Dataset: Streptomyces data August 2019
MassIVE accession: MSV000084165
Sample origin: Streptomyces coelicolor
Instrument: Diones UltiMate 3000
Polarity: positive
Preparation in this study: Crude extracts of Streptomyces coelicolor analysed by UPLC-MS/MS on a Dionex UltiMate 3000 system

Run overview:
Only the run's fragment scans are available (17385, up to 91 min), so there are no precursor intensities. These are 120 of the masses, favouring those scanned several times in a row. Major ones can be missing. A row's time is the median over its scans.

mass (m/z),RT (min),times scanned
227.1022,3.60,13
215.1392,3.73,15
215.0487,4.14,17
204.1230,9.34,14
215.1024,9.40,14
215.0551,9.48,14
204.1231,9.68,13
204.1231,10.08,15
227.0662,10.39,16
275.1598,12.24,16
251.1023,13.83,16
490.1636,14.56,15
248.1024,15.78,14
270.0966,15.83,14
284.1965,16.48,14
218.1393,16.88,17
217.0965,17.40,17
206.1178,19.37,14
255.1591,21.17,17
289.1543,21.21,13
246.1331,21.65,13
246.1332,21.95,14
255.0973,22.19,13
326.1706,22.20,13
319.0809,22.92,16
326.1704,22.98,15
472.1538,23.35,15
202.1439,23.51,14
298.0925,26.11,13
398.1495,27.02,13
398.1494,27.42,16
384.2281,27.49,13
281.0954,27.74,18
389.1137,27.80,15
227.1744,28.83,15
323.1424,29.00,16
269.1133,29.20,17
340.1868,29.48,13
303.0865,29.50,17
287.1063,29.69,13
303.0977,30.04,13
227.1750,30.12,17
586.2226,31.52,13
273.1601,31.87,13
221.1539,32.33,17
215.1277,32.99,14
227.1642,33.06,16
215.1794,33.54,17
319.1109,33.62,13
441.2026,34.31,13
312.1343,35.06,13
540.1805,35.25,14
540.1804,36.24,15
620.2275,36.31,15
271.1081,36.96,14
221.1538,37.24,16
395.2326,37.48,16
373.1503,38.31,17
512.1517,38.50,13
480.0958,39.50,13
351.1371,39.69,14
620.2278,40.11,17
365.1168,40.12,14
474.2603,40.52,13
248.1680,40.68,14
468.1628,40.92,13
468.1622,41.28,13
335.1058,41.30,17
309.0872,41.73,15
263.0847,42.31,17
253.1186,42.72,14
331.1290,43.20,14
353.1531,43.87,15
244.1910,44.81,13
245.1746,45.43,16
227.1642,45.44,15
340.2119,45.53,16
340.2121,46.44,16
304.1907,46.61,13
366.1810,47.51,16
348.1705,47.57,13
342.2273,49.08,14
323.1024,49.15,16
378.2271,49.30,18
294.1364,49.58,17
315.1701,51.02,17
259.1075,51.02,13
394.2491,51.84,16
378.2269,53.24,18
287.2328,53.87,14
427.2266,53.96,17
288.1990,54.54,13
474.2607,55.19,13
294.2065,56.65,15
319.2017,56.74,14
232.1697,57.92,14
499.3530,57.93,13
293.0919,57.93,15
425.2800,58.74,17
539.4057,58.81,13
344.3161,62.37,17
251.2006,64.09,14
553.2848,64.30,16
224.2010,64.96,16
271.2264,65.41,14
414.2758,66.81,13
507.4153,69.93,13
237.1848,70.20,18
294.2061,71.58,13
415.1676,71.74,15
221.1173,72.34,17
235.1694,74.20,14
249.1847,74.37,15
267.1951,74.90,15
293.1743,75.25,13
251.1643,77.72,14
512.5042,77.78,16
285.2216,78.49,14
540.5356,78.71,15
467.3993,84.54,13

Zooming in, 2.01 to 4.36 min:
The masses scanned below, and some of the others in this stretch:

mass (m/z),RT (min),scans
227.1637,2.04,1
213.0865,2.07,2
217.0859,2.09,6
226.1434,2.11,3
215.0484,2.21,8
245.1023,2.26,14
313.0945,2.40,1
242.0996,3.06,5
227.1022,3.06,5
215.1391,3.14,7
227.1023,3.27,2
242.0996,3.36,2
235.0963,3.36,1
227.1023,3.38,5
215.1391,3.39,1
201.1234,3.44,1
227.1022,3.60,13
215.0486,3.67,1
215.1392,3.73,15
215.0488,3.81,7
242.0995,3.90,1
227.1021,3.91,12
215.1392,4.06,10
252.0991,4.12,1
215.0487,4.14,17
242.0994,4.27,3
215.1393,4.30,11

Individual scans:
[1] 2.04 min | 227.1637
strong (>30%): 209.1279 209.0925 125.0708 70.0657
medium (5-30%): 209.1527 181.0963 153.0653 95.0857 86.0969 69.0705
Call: Neutral losses: H2O to 209.1527. By mass alone: 95.0857 C7H11+, 69.0705 C5H9+. No confident formula. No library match.

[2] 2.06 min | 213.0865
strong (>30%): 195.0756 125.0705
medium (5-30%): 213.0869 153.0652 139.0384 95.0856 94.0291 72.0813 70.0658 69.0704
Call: Tentatively O=C(O)CC1NC(=O)C2CCCN2C1=O or a related isomer (C9H12N2O4, [M+H]+).
Fragment ions:
69.0704 = C5H9+ (C4H4N2O4 lost)
70.0658 = C4H8N+ (C5H5NO4 lost)
72.0813 = C4H10N+ (C5H3NO4 lost)
94.0291 = C5H4NO+ (C4H9NO3 lost)
95.0856 = C7H11+ (C2H2N2O4 lost)
125.0705 = C6H9N2O+ (C3H4O3 lost)
139.0384 = C7H7O3+ (C2H6N2O lost)
153.0652 = C7H9N2O2+ (C2H4O2 lost)
195.0756 = C9H11N2O3+ (H2O lost)
213.0869 = precursor

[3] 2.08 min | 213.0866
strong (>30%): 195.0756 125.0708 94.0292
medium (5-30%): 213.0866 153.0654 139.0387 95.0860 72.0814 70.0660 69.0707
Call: Tentatively O=C(O)CC1NC(=O)C2CCCN2C1=O or a related isomer (C9H12N2O4, [M+H]+).
Fragment ions:
69.0707 = C5H9+ (C4H4N2O4 lost)
70.0660 = C4H8N+ (C5H5NO4 lost)
72.0814 = C4H10N+ (C5H3NO4 lost)
94.0292 = C5H4NO+ (C4H9NO3 lost)
95.0860 = C7H11+ (C2H2N2O4 lost)
125.0708 = C6H9N2O+ (C3H4O3 lost)
139.0387 = C7H7O3+ (C2H6N2O lost)
153.0654 = C7H9N2O2+ (C2H4O2 lost)
195.0756 = C9H11N2O3+ (H2O lost)
213.0866 = precursor

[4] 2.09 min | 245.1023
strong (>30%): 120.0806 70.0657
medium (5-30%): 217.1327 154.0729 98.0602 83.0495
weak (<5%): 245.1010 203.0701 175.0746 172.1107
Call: Neutral losses: C6H10O5 to 83.0495. By mass alone: 120.0806 C8H10N+, 70.0657 C4H8N+. Often a marker: 120.0806 (phenylalanine immonium), 70.0657 (proline immonium); isomers are possible. Candidate ion formulas, none certain: C12H13N4O2+, score 0.29. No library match.

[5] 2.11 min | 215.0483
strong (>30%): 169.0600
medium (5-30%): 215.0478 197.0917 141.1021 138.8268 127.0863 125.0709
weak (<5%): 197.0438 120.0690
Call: Ion formula probably C8H11N2O3S+.
Fragment ions:
125.0709 = C6H9N2O+ (C2H2O2S lost)
127.0863 = C6H11N2O+ (C2O2S lost)
169.0600 = C7H9N2O3+ (CH2S lost)
215.0478 = precursor

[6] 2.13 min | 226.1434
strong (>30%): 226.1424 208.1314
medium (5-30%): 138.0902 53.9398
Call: C12H20NO3+; most likely C12H19NO3 as [M+H]+. No structure assigned.
Fragment ions:
138.0902 = C8H12NO+ (C4H8O2 lost)
208.1314 = C12H18NO2+ (H2O lost)
226.1424 = precursor

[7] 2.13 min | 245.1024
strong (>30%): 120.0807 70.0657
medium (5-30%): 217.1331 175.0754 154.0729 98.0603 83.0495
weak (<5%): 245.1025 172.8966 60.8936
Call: Candidate ion formulas, none certain: C12H13N4O2+, score 0.51. Top candidate: [M+H]+ of C12H12N4O2. Assuming C12H13N4O2+: assigned ions: 120.0807 C8H10N+, 98.0603 C5H8NO+, 83.0495 C5H7O+, 70.0657 C4H8N+. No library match.

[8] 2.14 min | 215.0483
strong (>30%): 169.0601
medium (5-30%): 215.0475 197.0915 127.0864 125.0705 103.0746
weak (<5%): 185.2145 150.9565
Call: Ion formula probably C8H11N2O3S+.
Fragment ions:
125.0705 = C6H9N2O+ (C2H2O2S lost)
127.0864 = C6H11N2O+ (C2O2S lost)
169.0601 = C7H9N2O3+ (CH2S lost)
215.0475 = precursor

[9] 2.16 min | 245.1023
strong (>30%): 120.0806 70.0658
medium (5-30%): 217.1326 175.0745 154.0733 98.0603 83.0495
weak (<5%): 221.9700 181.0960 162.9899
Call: Neutral losses: C6H10O5 to 83.0495. By mass alone: 120.0806 C8H10N+, 70.0658 C4H8N+. Often a marker: 120.0806 (phenylalanine immonium), 70.0658 (proline immonium); isomers are possible. Candidate ion formulas, none certain: C12H13N4O2+, score 0.21. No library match.

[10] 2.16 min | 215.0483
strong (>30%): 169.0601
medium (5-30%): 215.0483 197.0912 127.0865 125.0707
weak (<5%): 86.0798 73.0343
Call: Ion formula probably C8H11N2O3S+.
Fragment ions:
125.0707 = C6H9N2O+ (C2H2O2S lost)
127.0865 = C6H11N2O+ (C2O2S lost)
169.0601 = C7H9N2O3+ (CH2S lost)
215.0483 = precursor

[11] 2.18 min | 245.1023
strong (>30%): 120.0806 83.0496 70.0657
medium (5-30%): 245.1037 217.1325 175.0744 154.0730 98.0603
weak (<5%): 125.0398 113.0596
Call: Neutral losses: C6H10O5 to 83.0496. By mass alone: 120.0806 C8H10N+, 70.0657 C4H8N+. Often a marker: 120.0806 (phenylalanine immonium), 70.0657 (proline immonium); isomers are possible. Candidate ion formulas, none certain: C12H13N4O2+, score 0.30. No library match.

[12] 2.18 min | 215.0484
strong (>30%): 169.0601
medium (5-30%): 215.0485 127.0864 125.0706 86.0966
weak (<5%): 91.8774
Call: Ion formula probably C8H11N2O3S+. This scan alone may not settle the call.
Fragment ions:
125.0706 = C6H9N2O+ (C2H2O2S lost)
127.0864 = C6H11N2O+ (C2O2S lost)
169.0601 = C7H9N2O3+ (CH2S lost)
215.0485 = precursor

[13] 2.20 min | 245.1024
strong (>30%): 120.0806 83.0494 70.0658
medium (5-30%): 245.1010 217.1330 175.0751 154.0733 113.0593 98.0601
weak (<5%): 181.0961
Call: Candidate ion formulas, none certain: C12H13N4O2+, score 0.52. Top candidate: [M+H]+ of C12H12N4O2. Assuming C12H13N4O2+: fragment formulas: 120.0806 C8H10N+, 113.0593 C6H9O2+, 98.0601 C5H8NO+, 83.0494 C5H7O+, 70.0658 C4H8N+. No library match.

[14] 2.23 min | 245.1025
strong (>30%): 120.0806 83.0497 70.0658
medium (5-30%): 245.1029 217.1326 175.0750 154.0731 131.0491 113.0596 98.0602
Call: Candidate ion formulas, none certain: C12H13N4O2+, score 0.63. Top candidate: [M+H]+ of C12H12N4O2. Assuming C12H13N4O2+: assigned product ions: 131.0491 C9H7O+, 120.0806 C8H10N+, 113.0596 C6H9O2+, 98.0602 C5H8NO+, 83.0497 C5H7O+, 70.0658 C4H8N+. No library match.

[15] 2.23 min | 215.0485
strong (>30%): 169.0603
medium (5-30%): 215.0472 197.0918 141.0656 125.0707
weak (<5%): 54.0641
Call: Ion formula probably C8H11N2O3S+.
Fragment ions:
125.0707 = C6H9N2O+ (C2H2O2S lost)
141.0656 = C6H9N2O2+ (C2H2OS lost)
169.0603 = C7H9N2O3+ (CH2S lost)
215.0472 = precursor

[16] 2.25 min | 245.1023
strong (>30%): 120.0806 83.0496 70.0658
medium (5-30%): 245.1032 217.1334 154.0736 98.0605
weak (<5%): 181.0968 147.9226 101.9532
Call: Neutral losses: C6H10O5 to 83.0496. By mass alone: 120.0806 C8H10N+, 70.0658 C4H8N+. Often a marker: 120.0806 (phenylalanine immonium), 70.0658 (proline immonium); isomers are possible. Candidate ion formulas, none certain: C12H13N4O2+, score 0.28. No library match.

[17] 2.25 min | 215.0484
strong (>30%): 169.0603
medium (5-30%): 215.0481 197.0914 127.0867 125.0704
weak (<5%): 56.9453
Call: Ion formula probably C8H11N2O3S+. This scan alone may not settle the call.
Fragment ions:
125.0704 = C6H9N2O+ (C2H2O2S lost)
127.0867 = C6H11N2O+ (C2O2S lost)
169.0603 = C7H9N2O3+ (CH2S lost)
215.0481 = precursor

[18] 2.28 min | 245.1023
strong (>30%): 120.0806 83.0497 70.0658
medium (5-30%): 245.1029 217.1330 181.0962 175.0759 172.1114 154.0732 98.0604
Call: Neutral losses: C6H10O5 to 83.0497. By mass alone: 120.0806 C8H10N+, 70.0658 C4H8N+. Often a marker: 120.0806 (phenylalanine immonium), 70.0658 (proline immonium); isomers are possible. Candidate ion formulas, none certain: C12H13N4O2+, score 0.26. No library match.

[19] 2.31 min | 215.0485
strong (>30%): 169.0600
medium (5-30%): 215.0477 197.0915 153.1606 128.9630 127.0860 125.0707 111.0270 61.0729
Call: Ion formula probably C8H11N2O3S+.
Fragment ions:
111.0270 = C6H7S+ (C2H4N2O3 lost)
125.0707 = C6H9N2O+ (C2H2O2S lost)
127.0860 = C6H11N2O+ (C2O2S lost)
128.9630 = C4HO3S+ (C4H10N2 lost)
169.0600 = C7H9N2O3+ (CH2S lost)
215.0477 = precursor

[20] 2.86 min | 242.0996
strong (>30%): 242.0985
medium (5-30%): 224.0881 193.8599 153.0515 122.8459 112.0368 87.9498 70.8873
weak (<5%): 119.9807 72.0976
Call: pantothenic acid, CC(C)(CO)C(O)C(=O)NCCC(=O)O or a close isomer (C9H17NO5, [M+Na]+).

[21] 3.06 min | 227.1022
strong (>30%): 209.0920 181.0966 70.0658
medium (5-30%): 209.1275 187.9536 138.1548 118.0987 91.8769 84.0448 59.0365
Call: Tentatively Cyclo(Pro-Glu), O=C(O)CCC1NC(=O)C2CCCN2C1=O or a related isomer (C10H14N2O4, [M+H]+). Class: Carboxylic acids and derivatives.
Fragment ions:
70.0658 = C4H8N+ (C6H7NO4 lost)
84.0448 = C4H6NO+ (C6H9NO3 lost)
181.0966 = C9H13N2O2+ (CH2O2 lost)
209.0920 = C10H13N2O3+ (H2O lost)

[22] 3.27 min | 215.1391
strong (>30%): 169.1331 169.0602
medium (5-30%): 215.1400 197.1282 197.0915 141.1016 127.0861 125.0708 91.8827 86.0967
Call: Ion formula probably C10H19N2O3+.

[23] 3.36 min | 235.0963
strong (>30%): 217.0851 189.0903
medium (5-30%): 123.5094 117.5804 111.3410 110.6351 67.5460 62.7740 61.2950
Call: C13H15O4+; most likely C13H14O4 as [M+H]+. No structure assigned.
Fragment ions:
189.0903 = C12H13O2+ (CH2O2 lost)
217.0851 = C13H13O3+ (H2O lost)

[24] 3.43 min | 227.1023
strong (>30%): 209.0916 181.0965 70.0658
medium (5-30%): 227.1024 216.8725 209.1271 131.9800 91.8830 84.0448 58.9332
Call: Tentatively Cyclo(Pro-Glu), O=C(O)CCC1NC(=O)C2CCCN2C1=O or a related isomer (C10H14N2O4, [M+H]+). Class: Carboxylic acids and derivatives.
Fragment ions:
70.0658 = C4H8N+ (C6H7NO4 lost)
84.0448 = C4H6NO+ (C6H9NO3 lost)
181.0965 = C9H13N2O2+ (CH2O2 lost)
209.0916 = C10H13N2O3+ (H2O lost)
227.1024 = precursor

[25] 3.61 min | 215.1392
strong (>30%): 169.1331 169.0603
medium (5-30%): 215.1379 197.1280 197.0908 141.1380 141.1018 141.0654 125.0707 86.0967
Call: Ion formula probably C10H19N2O3+.

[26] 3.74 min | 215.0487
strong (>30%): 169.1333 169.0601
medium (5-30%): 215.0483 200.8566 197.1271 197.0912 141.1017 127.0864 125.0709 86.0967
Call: Ion formula probably C8H11N2O3S+. The call may need more than this one scan.
Fragment ions:
125.0709 = C6H9N2O+ (C2H2O2S lost)
127.0864 = C6H11N2O+ (C2O2S lost)
169.0601 = C7H9N2O3+ (CH2S lost)
215.0483 = precursor

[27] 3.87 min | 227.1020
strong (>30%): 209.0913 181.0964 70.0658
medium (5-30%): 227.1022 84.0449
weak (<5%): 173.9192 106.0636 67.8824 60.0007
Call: Tentatively Cyclo(Pro-Glu), O=C(O)CCC1NC(=O)C2CCCN2C1=O or a related isomer (C10H14N2O4, [M+H]+). Class: Carboxylic acids and derivatives.
Fragment ions:
70.0658 = C4H8N+ (C6H7NO4 lost)
84.0449 = C4H6NO+ (C6H9NO3 lost)
181.0964 = C9H13N2O2+ (CH2O2 lost)
209.0913 = C10H13N2O3+ (H2O lost)
227.1022 = precursor

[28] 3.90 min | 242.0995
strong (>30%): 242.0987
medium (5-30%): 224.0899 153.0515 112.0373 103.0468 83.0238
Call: Tentatively pantothenic acid, CC(C)(CO)C(O)C(=O)NCCC(=O)O or a related isomer (C9H17NO5, [M+Na]+). Class: Organooxygen compounds.
Structure candidates for C9H17NO5 [M+Na]+, most likely first:
pantothenic acid, CC(C)(CO)C(O)C(=O)NCCC(=O)O (32%)
not listed (68%)
Fragment ions:
112.0373 = C3H7NNaO2+ (C6H10O3 lost)
153.0515 = C6H10NaO3+ (C3H7NO2 lost)
224.0899 = C9H15NNaO4+ (H2O lost)
242.0987 = precursor

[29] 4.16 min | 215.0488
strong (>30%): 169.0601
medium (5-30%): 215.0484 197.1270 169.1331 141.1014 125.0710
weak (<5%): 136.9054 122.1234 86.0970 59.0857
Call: Candidate ion formulas, none certain: C8H11N2O3S+, score 0.32. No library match.

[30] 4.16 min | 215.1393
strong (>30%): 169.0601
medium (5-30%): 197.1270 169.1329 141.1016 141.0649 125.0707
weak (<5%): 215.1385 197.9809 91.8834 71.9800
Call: Ion formula probably C10H19N2O3+. Some main peaks are unassigned, so the spectrum may be mixed.

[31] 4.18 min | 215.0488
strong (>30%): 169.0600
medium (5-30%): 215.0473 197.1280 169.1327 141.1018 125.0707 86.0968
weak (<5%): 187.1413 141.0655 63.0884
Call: Candidate ion formulas, none certain: C8H11N2O3S+, score 0.27. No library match.

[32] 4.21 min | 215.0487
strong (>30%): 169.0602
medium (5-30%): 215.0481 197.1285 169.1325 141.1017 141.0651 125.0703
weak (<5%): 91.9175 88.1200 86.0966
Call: Candidate ion formulas, none certain: C8H11N2O3S+, score 0.50. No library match.

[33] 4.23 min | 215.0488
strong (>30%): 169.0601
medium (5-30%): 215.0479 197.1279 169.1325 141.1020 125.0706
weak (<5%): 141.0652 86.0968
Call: Candidate ion formulas, none certain: C8H11N2O3S+, score 0.46. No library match.

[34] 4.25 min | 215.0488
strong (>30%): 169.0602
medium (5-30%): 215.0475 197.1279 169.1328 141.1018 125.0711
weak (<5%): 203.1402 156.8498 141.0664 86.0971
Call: Ion formula probably C8H11N2O3S+. The call may need more than this one scan.
Fragment ions:
125.0711 = C6H9N2O+ (C2H2O2S lost)
169.0602 = C7H9N2O3+ (CH2S lost)
215.0475 = precursor

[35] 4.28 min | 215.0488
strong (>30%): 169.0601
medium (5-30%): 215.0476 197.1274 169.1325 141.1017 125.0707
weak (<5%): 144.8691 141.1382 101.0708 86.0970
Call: Candidate ion formulas, none certain: C8H11N2O3S+, score 0.25. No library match.

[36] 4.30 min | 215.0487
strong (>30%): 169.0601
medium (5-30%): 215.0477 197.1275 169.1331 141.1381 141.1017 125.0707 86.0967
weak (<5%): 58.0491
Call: No confident formula. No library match.

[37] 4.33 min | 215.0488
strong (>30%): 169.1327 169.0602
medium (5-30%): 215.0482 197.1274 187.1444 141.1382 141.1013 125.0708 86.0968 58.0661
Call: By mass alone: 58.0661 C3H8N+. No confident formula. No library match.

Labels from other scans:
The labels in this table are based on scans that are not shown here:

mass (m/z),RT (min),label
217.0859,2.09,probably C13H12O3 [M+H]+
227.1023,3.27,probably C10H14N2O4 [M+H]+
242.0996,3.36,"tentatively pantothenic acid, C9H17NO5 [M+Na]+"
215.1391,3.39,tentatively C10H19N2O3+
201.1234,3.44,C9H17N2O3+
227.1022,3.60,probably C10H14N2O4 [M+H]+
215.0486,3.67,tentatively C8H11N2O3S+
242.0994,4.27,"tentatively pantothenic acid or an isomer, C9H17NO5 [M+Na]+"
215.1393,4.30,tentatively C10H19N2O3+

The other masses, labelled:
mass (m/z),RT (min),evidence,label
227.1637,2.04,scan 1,unknown
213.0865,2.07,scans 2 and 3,"tentatively O=C(O)CC1NC(=O)C2CCCN2C1=O or an isomer, C9H12N2O4 [M+H]+"
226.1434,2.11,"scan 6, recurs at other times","probably C12H19NO3 [M+H]+ (perhaps background, or a peak's tail)"
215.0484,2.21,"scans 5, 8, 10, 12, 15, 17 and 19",tentatively C8H11N2O3S+
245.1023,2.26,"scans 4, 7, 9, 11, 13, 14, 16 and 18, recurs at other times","unknown (perhaps background, or a peak's tail)"
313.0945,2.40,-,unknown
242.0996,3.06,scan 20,"likely pantothenic acid or an isomer, C9H17NO5 [M+Na]+"
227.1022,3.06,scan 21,"tentatively Cyclo(Pro-Glu) or an isomer, C10H14N2O4 [M+H]+"
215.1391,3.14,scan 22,tentatively C10H19N2O3+
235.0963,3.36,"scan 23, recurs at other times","probably C13H14O4 [M+H]+ (perhaps background, or a peak's tail)"
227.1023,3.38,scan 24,"tentatively Cyclo(Pro-Glu) or an isomer, C10H14N2O4 [M+H]+"
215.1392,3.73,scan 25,tentatively C10H19N2O3+
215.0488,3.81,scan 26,tentatively C8H11N2O3S+
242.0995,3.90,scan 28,"tentatively pantothenic acid or an isomer, C9H17NO5 [M+Na]+"
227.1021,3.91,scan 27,"tentatively Cyclo(Pro-Glu) or an isomer, C10H14N2O4 [M+H]+"
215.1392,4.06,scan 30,tentatively C10H19N2O3+ (the spectrum may be mixed)
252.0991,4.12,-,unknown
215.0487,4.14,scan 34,tentatively C8H11N2O3S+